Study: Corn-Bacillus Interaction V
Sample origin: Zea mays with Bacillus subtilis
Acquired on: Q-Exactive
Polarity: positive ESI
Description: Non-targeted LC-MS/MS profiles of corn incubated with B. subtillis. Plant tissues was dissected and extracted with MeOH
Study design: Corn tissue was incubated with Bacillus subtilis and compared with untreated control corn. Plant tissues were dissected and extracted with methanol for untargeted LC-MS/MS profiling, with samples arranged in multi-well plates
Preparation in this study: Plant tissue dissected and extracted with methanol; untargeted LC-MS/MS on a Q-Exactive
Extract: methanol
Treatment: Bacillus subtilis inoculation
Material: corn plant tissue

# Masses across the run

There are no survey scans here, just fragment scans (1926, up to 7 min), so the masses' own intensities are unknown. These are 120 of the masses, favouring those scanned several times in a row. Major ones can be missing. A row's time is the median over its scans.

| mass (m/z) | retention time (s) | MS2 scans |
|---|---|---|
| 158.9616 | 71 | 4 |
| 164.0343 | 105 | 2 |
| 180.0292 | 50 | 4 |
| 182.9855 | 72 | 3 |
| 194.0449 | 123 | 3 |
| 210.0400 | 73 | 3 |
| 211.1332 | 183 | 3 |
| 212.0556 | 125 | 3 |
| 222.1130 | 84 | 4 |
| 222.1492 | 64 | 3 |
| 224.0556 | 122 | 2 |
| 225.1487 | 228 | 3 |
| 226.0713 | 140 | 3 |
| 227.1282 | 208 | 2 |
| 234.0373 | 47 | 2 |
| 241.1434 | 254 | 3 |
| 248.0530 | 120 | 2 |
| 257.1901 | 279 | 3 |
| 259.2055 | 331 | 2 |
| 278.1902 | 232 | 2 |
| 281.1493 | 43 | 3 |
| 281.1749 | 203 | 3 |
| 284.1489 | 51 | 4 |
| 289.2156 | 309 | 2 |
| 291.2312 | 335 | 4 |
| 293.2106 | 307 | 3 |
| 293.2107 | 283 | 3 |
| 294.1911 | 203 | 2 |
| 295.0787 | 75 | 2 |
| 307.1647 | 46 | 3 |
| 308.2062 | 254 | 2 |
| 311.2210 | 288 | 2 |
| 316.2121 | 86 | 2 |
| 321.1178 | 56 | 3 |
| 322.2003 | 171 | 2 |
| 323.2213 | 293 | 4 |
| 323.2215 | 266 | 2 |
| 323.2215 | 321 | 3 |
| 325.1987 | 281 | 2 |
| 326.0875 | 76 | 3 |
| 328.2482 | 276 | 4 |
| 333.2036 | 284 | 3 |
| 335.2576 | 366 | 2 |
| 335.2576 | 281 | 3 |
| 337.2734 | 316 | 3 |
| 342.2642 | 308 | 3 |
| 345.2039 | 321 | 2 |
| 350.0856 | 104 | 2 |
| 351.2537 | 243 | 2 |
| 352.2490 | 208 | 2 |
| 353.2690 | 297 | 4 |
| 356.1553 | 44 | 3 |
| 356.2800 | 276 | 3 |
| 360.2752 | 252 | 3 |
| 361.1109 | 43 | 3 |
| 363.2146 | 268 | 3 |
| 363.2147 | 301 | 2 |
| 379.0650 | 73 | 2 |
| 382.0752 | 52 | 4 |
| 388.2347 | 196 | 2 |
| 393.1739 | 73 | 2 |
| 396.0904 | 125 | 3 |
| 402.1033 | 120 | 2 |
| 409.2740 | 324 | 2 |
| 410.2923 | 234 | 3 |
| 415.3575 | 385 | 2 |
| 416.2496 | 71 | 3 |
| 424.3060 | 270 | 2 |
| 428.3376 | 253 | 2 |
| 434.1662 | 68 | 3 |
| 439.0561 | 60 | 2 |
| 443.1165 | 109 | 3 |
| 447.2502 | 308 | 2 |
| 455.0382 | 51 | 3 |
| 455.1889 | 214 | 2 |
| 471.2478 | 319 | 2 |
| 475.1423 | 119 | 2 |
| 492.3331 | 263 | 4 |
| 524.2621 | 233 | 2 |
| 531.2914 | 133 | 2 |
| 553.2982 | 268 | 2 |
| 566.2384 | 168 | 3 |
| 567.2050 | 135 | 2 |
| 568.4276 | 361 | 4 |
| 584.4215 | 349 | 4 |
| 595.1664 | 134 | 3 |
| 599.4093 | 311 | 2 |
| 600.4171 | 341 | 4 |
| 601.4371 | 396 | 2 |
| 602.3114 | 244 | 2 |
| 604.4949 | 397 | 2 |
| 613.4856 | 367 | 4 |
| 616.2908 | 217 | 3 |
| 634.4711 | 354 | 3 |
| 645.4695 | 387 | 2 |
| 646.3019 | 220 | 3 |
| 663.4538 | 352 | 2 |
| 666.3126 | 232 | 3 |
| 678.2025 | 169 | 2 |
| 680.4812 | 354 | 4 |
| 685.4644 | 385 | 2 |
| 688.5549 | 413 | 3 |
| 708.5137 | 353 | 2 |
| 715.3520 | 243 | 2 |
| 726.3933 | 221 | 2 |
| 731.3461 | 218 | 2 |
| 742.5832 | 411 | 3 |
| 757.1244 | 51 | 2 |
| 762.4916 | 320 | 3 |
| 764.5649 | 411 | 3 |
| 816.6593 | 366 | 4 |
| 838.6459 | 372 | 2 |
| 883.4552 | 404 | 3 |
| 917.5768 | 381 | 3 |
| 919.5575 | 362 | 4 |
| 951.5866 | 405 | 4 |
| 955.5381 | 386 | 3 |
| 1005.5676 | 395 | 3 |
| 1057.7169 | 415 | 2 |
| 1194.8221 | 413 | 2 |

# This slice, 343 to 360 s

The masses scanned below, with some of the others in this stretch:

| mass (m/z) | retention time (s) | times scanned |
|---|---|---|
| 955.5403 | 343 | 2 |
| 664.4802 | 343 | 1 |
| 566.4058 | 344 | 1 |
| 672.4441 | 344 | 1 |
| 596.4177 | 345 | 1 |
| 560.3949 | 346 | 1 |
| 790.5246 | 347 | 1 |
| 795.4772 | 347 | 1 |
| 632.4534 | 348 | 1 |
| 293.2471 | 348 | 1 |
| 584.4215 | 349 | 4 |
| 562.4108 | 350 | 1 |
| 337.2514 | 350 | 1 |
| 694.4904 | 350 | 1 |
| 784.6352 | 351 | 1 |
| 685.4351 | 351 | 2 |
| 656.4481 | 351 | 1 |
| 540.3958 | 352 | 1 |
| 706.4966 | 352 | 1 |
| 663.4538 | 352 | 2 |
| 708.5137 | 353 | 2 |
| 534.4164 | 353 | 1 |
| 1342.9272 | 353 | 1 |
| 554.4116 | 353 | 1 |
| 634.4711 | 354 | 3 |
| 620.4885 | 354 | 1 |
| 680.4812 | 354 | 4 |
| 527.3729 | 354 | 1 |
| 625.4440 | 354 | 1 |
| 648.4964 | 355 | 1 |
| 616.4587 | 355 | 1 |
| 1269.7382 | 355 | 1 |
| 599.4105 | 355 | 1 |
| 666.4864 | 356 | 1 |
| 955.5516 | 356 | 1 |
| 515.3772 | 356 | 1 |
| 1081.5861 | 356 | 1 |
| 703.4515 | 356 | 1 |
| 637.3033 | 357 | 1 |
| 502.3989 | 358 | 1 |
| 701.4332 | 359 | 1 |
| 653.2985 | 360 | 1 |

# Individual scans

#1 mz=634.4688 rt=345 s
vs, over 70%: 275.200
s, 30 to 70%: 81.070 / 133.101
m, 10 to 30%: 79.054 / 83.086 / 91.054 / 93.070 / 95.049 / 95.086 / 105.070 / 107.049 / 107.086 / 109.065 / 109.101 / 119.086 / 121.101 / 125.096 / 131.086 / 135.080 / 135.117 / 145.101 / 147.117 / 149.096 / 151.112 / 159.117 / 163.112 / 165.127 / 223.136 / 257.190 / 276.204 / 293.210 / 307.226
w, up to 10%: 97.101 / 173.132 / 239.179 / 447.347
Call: Best ion formula, uncertain: C37H64NO7+. (p = 0.60).
Peaks: 79.054 C6H7+; 81.070 C6H9+; 83.086 C6H11+; 91.054 C7H7+; 93.070 C7H9+; 95.049 C6H7O+; 95.086 C7H11+; 97.101 C7H13+; 105.070 C8H9+; 107.049 C7H7O+; 107.086 C8H11+; 109.065 C7H9O+; 109.101 C8H13+; 119.086 C9H11+; 125.096 C8H13O+; 131.086 C10H11+; 135.080 C9H11O+; 135.117 C10H15+; 145.101 C11H13+; 147.117 C11H15+; 149.096 C10H13O+; 151.112 C10H15O+; 159.117 C12H15+; 163.112 C11H15O+; 165.127 C11H17O+; 173.132 C13H17+; 223.136 C16H17N+•; 239.179 C18H23+; 257.190 C18H25O+; 275.200 C18H27O2+; 293.210 C18H29O3+; 307.226 C19H31O3+; 447.347 C28H47O4+

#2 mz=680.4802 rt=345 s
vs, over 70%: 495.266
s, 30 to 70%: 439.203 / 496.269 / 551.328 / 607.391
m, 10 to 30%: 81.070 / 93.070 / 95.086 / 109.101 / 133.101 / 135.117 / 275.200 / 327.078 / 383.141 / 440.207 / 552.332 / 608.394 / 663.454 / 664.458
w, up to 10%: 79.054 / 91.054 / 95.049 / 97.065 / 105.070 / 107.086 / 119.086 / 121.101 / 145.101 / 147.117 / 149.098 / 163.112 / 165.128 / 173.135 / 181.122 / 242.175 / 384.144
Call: [M+NH4]+ of C42H63O4P, probably Tris(2,4-di-tert-butylphenyl)phosphate, CC(C)(C)c1ccc(OP(=O)(Oc2ccc(C(C)(C)C)cc2C(C)(C)C)Oc2ccc(C(C)(C)C)cc2C(C)(C)C)c(C(C)(C)C)c1. (p = 0.81).
Peaks: 79.054 C6H7+; 81.070 C6H9+; 91.054 C7H7+; 93.070 C7H9+; 95.049 C6H7O+; 95.086 C7H11+; 97.065 C6H9O+; 105.070 C8H9+; 107.086 C8H11+; 109.101 C8H13+; 119.086 C9H11+; 135.117 C10H15+; 145.101 C11H13+; 147.117 C11H15+; 163.112 C11H15O+; 165.128 C11H17O+; 327.078 C18H16O4P+; 383.141 C22H24O4P+; 439.203 C26H32O4P+; 495.266 C30H40O4P+; 551.328 C34H48O4P+; 607.391 C38H56O4P+; 663.454 C42H64O4P+; 664.458 C42H65O4P+•
Ranked candidates for C42H63O4P [M+NH4]+: 0.81 Tris(2,4-di-tert-butylphenyl)phosphate, CC(C)(C)c1ccc(OP(=O)(Oc2ccc(C(C)(C)C)cc2C(C)(C)C)Oc2ccc(C(C)(C)C)cc2C(C)(C)C)c(C(C)(C)C)c1; 0.19 none of these

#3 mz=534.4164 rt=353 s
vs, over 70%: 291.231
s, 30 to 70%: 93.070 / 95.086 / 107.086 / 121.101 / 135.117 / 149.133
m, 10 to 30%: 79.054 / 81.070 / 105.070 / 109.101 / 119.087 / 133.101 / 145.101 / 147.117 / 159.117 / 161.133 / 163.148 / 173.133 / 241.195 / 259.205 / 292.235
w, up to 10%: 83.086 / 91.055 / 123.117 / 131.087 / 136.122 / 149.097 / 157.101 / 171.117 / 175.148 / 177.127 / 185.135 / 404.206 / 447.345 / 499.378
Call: Best ion formula, uncertain: C32H56NO5+.
Peaks: 79.054 C6H7+; 81.070 C6H9+; 83.086 C6H11+; 91.055 C7H7+; 93.070 C7H9+; 95.086 C7H11+; 105.070 C8H9+; 107.086 C8H11+; 109.101 C8H13+; 123.117 C9H15+; 135.117 C10H15+; 145.101 C11H13+; 147.117 C11H15+; 149.097 C10H13O+; 149.133 C11H17+; 157.101 C12H13+; 159.117 C12H15+; 161.133 C12H17+; 163.148 C12H19+; 171.117 C13H15+; 173.133 C13H17+; 175.148 C13H19+; 177.127 C12H17O+; 241.195 C18H25+; 259.205 C18H27O+; 291.231 C19H31O2+; 447.345 C28H47O4+; 499.378 C32H51O4+

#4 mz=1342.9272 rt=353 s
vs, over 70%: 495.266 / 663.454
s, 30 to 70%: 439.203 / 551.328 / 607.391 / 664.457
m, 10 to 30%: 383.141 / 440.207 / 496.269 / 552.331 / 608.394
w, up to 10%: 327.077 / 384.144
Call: Comes out with scan 2, and the two masses fit one molecule, C42H63O4P, as [M+NH4]+ there and [2M+NH4]+ here. So this ion is probably C84H130NO8P2+.

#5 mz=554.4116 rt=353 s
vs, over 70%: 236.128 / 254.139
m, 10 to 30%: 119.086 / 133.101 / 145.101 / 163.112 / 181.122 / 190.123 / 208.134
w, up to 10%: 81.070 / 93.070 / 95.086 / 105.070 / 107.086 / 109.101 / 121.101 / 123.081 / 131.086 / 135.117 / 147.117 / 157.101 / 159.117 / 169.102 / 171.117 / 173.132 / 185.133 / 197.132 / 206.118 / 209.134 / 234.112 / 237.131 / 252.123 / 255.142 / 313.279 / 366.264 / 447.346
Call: Low-mass fragments fit 173.132 C13H17+, 171.117 C13H15+, 159.117 C12H15+, 157.101 C12H13+, 147.117 C11H15+, 145.101 C11H13+, 135.117 C10H15+, 119.086 C9H11+, 109.101 C8H13+, 107.086 C8H11+, 105.070 C8H9+, 95.086 C7H11+, 93.070 C7H9+, 81.070 C6H9+. Formula: undetermined. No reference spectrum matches.

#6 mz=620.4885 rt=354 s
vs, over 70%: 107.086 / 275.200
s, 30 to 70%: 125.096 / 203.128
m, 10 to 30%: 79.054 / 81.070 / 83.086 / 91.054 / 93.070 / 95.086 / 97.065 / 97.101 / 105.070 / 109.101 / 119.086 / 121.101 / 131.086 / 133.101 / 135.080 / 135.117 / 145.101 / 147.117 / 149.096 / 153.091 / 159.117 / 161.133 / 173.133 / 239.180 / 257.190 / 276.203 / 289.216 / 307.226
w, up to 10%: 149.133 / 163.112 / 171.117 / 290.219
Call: Best ion formula, uncertain: C37H66NO6+. (p = 0.56).
Peaks: 79.054 C6H7+; 81.070 C6H9+; 83.086 C6H11+; 91.054 C7H7+; 93.070 C7H9+; 95.086 C7H11+; 97.065 C6H9O+; 97.101 C7H13+; 105.070 C8H9+; 107.086 C8H11+; 109.101 C8H13+; 119.086 C9H11+; 125.096 C8H13O+; 131.086 C10H11+; 135.080 C9H11O+; 135.117 C10H15+; 145.101 C11H13+; 147.117 C11H15+; 149.096 C10H13O+; 149.133 C11H17+; 153.091 C9H13O2+; 159.117 C12H15+; 161.133 C12H17+; 163.112 C11H15O+; 171.117 C13H15+; 173.133 C13H17+; 203.128 C10H19O4+; 239.180 C18H23+; 257.190 C18H25O+; 275.200 C18H27O2+; 289.216 C19H29O2+; 307.226 C19H31O3+

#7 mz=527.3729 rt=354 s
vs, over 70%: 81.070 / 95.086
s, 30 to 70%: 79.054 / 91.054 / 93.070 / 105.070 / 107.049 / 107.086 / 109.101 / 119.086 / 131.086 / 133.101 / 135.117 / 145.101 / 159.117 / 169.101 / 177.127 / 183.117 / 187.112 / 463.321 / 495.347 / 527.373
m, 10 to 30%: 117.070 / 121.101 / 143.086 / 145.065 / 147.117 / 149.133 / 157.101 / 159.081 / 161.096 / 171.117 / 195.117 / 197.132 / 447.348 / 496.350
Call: The ion is C33H51O5+. (p = 0.93).
Peaks: 79.054 C6H7+; 81.070 C6H9+; 91.054 C7H7+; 93.070 C7H9+; 95.086 C7H11+; 105.070 C8H9+; 107.049 C7H7O+; 107.086 C8H11+; 109.101 C8H13+; 117.070 C9H9+; 119.086 C9H11+; 131.086 C10H11+; 135.117 C10H15+; 143.086 C11H11+; 145.065 C10H9O+; 145.101 C11H13+; 147.117 C11H15+; 149.133 C11H17+; 157.101 C12H13+; 159.081 C11H11O+; 159.117 C12H15+; 161.096 C11H13O+; 169.101 C13H13+; 171.117 C13H15+; 177.127 C12H17O+; 183.117 C14H15+; 187.112 C13H15O+; 195.117 C15H15+; 197.132 C15H17+; 447.348 C28H47O4+; 463.321 C31H43O3+; 495.347 C32H47O4+; 527.373 C33H51O5+ (precursor)

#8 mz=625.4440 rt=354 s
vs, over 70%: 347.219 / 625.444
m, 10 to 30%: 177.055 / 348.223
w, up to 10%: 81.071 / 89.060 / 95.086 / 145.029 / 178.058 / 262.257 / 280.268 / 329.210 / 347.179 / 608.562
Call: Best ion formula, uncertain: C37H62NaO6+. A better scan would help confirm this. (p = 0.71).
Peaks: 95.086 C7H11+; 145.029 C9H5O2+; 177.055 C10H9O3+; 347.219 C19H32NaO4+; 625.444 C37H62NaO6+ (precursor)

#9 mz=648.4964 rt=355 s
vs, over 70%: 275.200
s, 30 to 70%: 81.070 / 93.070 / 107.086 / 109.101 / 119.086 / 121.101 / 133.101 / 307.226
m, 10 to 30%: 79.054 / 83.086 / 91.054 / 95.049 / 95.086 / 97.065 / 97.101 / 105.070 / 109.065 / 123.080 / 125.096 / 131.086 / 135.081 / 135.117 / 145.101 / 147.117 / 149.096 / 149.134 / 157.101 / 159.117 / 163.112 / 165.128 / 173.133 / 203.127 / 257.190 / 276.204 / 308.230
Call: Formula candidates: C35H71NO7P+ 0.59. The first would be C35H70NO7P as [M+H]+. Assuming C35H71NO7P+: fragment formulas: 307.226 C19H31O3+, 275.200 C18H27O2+, 257.190 C18H25O+, 203.127 C10H19O4+, 173.133 C13H17+, 165.128 C11H17O+, 163.112 C11H15O+, 159.117 C12H15+, 157.101 C12H13+, 149.096 C10H13O+, 147.117 C11H15+, 145.101 C11H13+, 135.117 C10H15+, 135.081 C9H11O+, 131.086 C10H11+, 125.096 C8H13O+, 123.080 C8H11O+, 119.086 C9H11+, 109.101 C8H13+, 109.065 C7H9O+, 107.086 C8H11+, 105.070 C8H9+, 97.101 C7H13+, 97.065 C6H9O+, 95.086 C7H11+, 95.049 C6H7O+, 93.070 C7H9+, 91.054 C7H7+, 83.086 C6H11+, 81.070 C6H9+, 79.054 C6H7+. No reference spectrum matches.

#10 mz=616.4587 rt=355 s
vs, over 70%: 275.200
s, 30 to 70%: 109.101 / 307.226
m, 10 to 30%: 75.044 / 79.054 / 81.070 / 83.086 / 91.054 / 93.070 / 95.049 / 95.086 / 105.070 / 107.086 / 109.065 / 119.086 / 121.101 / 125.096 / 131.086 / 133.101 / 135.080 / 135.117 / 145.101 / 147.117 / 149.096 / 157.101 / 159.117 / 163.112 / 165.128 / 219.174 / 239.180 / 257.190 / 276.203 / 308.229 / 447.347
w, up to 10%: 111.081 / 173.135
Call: Formula candidates: C37H62NO6+ 0.59; C34H66NO6S+ 0.08. The first would be C37H58O6 as [M+NH4]+. Assuming C37H62NO6+: peaks explained: 447.347 C28H47O4+, 307.226 C19H31O3+, 275.200 C18H27O2+, 257.190 C18H25O+, 239.180 C18H23+, 219.174 C15H23O+, 165.128 C11H17O+, 163.112 C11H15O+, 159.117 C12H15+, 157.101 C12H13+, 149.096 C10H13O+, 147.117 C11H15+, 145.101 C11H13+, 135.117 C10H15+, 135.080 C9H11O+, 131.086 C10H11+, 125.096 C8H13O+, 119.086 C9H11+, 111.081 C7H11O+, 109.101 C8H13+, 109.065 C7H9O+, 107.086 C8H11+, 105.070 C8H9+, 95.086 C7H11+, 95.049 C6H7O+, 93.070 C7H9+, 91.054 C7H7+, 83.086 C6H11+, 81.070 C6H9+, 79.054 C6H7+, 75.044 C3H7O2+. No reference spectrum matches.

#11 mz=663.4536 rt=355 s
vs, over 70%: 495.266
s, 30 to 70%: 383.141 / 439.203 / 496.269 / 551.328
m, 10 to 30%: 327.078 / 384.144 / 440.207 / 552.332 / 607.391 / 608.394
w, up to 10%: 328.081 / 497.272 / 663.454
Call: Comes out with scan 2, and together they fit one molecule, C42H63O4P, as [M+NH4]+ there and [M+H]+ here. C42H63O4P, seen as [M+H]+. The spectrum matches Tris(2,4-di-tert-butylphenyl)phosphate, CC(C)(C)c1ccc(OP(=O)(Oc2ccc(C(C)(C)C)cc2C(C)(C)C)Oc2ccc(C(C)(C)C)cc2C(C)(C)C)c(C(C)(C)C)c1 (MSI level 2). Class: Organic acids and derivatives > Organic phosphoric acids and derivatives.
Peaks: 327.078 C18H16O4P+; 383.141 C22H24O4P+; 439.203 C26H32O4P+; 495.266 C30H40O4P+; 551.328 C34H48O4P+; 607.391 C38H56O4P+; 663.454 C42H64O4P+ (precursor)

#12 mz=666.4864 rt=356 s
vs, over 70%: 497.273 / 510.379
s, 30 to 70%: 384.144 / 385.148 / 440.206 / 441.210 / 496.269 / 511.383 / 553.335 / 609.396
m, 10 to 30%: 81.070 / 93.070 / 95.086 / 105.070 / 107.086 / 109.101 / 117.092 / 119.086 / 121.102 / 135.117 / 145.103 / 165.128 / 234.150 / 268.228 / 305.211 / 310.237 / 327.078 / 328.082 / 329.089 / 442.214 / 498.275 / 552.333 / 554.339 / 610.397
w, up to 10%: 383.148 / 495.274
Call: Low-mass fragments fit 165.128 C11H17O+, 135.117 C10H15+, 119.086 C9H11+, 109.101 C8H13+, 107.086 C8H11+, 105.070 C8H9+, 95.086 C7H11+, 93.070 C7H9+, 81.070 C6H9+. Formula: undetermined. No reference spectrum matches.

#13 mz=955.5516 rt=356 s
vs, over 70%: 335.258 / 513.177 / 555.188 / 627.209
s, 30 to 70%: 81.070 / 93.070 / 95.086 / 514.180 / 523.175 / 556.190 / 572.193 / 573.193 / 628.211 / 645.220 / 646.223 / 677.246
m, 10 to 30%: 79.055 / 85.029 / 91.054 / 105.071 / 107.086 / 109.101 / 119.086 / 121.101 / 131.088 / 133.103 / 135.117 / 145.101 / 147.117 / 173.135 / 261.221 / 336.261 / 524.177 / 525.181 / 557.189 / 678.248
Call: Low-mass fragments fit 147.117 C11H15+, 145.101 C11H13+, 135.117 C10H15+, 119.086 C9H11+, 109.101 C8H13+, 107.086 C8H11+, 95.086 C7H11+, 93.070 C7H9+, 91.054 C7H7+, 85.029 C4H5O2+, 81.070 C6H9+, 79.055 C6H7+. Possible markers: 91.054 (benzyl or tropylium). Formula: undetermined. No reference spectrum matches.

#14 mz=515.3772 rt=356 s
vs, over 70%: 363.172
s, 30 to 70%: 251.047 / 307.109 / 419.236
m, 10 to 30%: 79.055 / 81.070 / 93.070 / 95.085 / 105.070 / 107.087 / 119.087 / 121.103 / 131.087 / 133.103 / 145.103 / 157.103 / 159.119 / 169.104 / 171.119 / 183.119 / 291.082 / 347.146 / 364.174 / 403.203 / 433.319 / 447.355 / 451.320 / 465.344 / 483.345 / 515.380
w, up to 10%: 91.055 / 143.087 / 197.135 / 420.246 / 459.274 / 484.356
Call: Low-mass fragments fit 105.070 C8H9+, 95.085 C7H11+, 93.070 C7H9+, 91.055 C7H7+, 81.070 C6H9+, 79.055 C6H7+. Formula: undetermined. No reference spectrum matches.

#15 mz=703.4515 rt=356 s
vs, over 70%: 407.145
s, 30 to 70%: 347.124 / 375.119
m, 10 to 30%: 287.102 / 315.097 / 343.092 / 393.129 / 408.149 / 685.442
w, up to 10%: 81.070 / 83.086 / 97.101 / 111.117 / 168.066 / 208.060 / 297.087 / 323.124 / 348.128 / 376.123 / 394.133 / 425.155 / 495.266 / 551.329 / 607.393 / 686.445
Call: Mass differences fit H2O to 685.442. Low-mass fragments fit 97.101 C7H13+, 83.086 C6H11+. Formula: undetermined. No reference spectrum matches.

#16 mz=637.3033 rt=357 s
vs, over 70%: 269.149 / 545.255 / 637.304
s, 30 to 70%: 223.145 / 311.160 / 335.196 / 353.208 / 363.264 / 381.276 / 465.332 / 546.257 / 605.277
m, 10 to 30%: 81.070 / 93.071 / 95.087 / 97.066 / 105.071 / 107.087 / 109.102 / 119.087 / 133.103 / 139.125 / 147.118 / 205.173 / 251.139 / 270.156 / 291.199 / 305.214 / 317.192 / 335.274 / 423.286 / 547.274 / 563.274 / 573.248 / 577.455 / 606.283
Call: Mass differences fit CH4O to 605.277. Low-mass fragments fit 109.102 C8H13+, 105.071 C8H9+, 97.066 C6H9O+, 93.071 C7H9+, 81.070 C6H9+. Formula: undetermined. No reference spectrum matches.

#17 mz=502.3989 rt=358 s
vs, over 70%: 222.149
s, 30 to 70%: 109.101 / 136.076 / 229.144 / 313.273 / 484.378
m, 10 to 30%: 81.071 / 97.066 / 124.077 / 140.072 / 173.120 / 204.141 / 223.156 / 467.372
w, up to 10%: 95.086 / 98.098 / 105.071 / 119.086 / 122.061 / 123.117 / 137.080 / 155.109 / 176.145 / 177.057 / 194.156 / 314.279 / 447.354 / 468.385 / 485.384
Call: Low-mass fragments fit 119.086 C9H11+, 109.101 C8H13+, 97.066 C6H9O+, 95.086 C7H11+, 81.071 C6H9+. Formula: undetermined. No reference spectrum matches.

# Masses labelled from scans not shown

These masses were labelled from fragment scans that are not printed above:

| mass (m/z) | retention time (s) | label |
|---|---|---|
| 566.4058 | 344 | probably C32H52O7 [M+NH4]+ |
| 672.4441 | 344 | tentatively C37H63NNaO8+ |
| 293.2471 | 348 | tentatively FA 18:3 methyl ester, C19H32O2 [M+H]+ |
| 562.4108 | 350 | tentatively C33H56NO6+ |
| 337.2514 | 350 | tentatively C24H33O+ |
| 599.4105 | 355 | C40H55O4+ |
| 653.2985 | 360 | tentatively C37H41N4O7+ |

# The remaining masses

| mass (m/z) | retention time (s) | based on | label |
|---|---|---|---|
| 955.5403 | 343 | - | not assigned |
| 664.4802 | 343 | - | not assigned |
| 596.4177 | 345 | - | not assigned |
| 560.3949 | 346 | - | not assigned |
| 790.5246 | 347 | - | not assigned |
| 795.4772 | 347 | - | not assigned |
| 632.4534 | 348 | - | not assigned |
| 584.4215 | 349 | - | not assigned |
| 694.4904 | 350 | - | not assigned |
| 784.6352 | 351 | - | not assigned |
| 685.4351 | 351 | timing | probably [M+Na]+ of the molecule that gives 663.4538 (putatively Tris(2,4-di-tert-butylphenyl)phosphate), usually a lab contaminant |
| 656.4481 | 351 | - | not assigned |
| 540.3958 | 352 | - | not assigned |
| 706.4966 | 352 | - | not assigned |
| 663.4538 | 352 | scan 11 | putatively Tris(2,4-di-tert-butylphenyl)phosphate, C42H63O4P [M+H]+, usually a lab contaminant |
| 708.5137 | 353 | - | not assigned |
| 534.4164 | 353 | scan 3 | tentatively C32H56NO5+ |
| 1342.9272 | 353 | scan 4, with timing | probably [2M+NH4]+ of the molecule that gives 663.4538 (putatively Tris(2,4-di-tert-butylphenyl)phosphate), usually a lab contaminant |
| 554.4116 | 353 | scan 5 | not assigned |
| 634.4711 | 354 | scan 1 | tentatively C37H64NO7+ |
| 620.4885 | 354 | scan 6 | tentatively C37H66NO6+ |
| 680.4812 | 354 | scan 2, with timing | probably [M+NH4]+ of the molecule that gives 663.4538 (putatively Tris(2,4-di-tert-butylphenyl)phosphate), usually a lab contaminant |
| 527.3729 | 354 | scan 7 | C33H51O5+ |
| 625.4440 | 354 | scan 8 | tentatively C37H62NaO6+ |
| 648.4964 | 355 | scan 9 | not assigned |
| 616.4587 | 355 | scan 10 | not assigned |
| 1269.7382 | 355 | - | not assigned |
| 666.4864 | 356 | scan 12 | not assigned |
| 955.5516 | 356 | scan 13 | not assigned |
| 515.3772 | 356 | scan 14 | not assigned |
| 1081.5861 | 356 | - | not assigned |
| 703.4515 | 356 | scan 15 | not assigned |
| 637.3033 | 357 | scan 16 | not assigned |
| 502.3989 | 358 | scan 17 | not assigned |
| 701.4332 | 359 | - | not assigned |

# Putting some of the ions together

- At 352 s, 4 masses probably come from one molecule, putatively Tris(2,4-di-tert-butylphenyl)phosphate (C42H63O4P), usually a lab contaminant: 663.4538 [M+H]+, 685.4351 [M+Na]+, 680.4812 [M+NH4]+ and 1342.9272 [2M+NH4]+.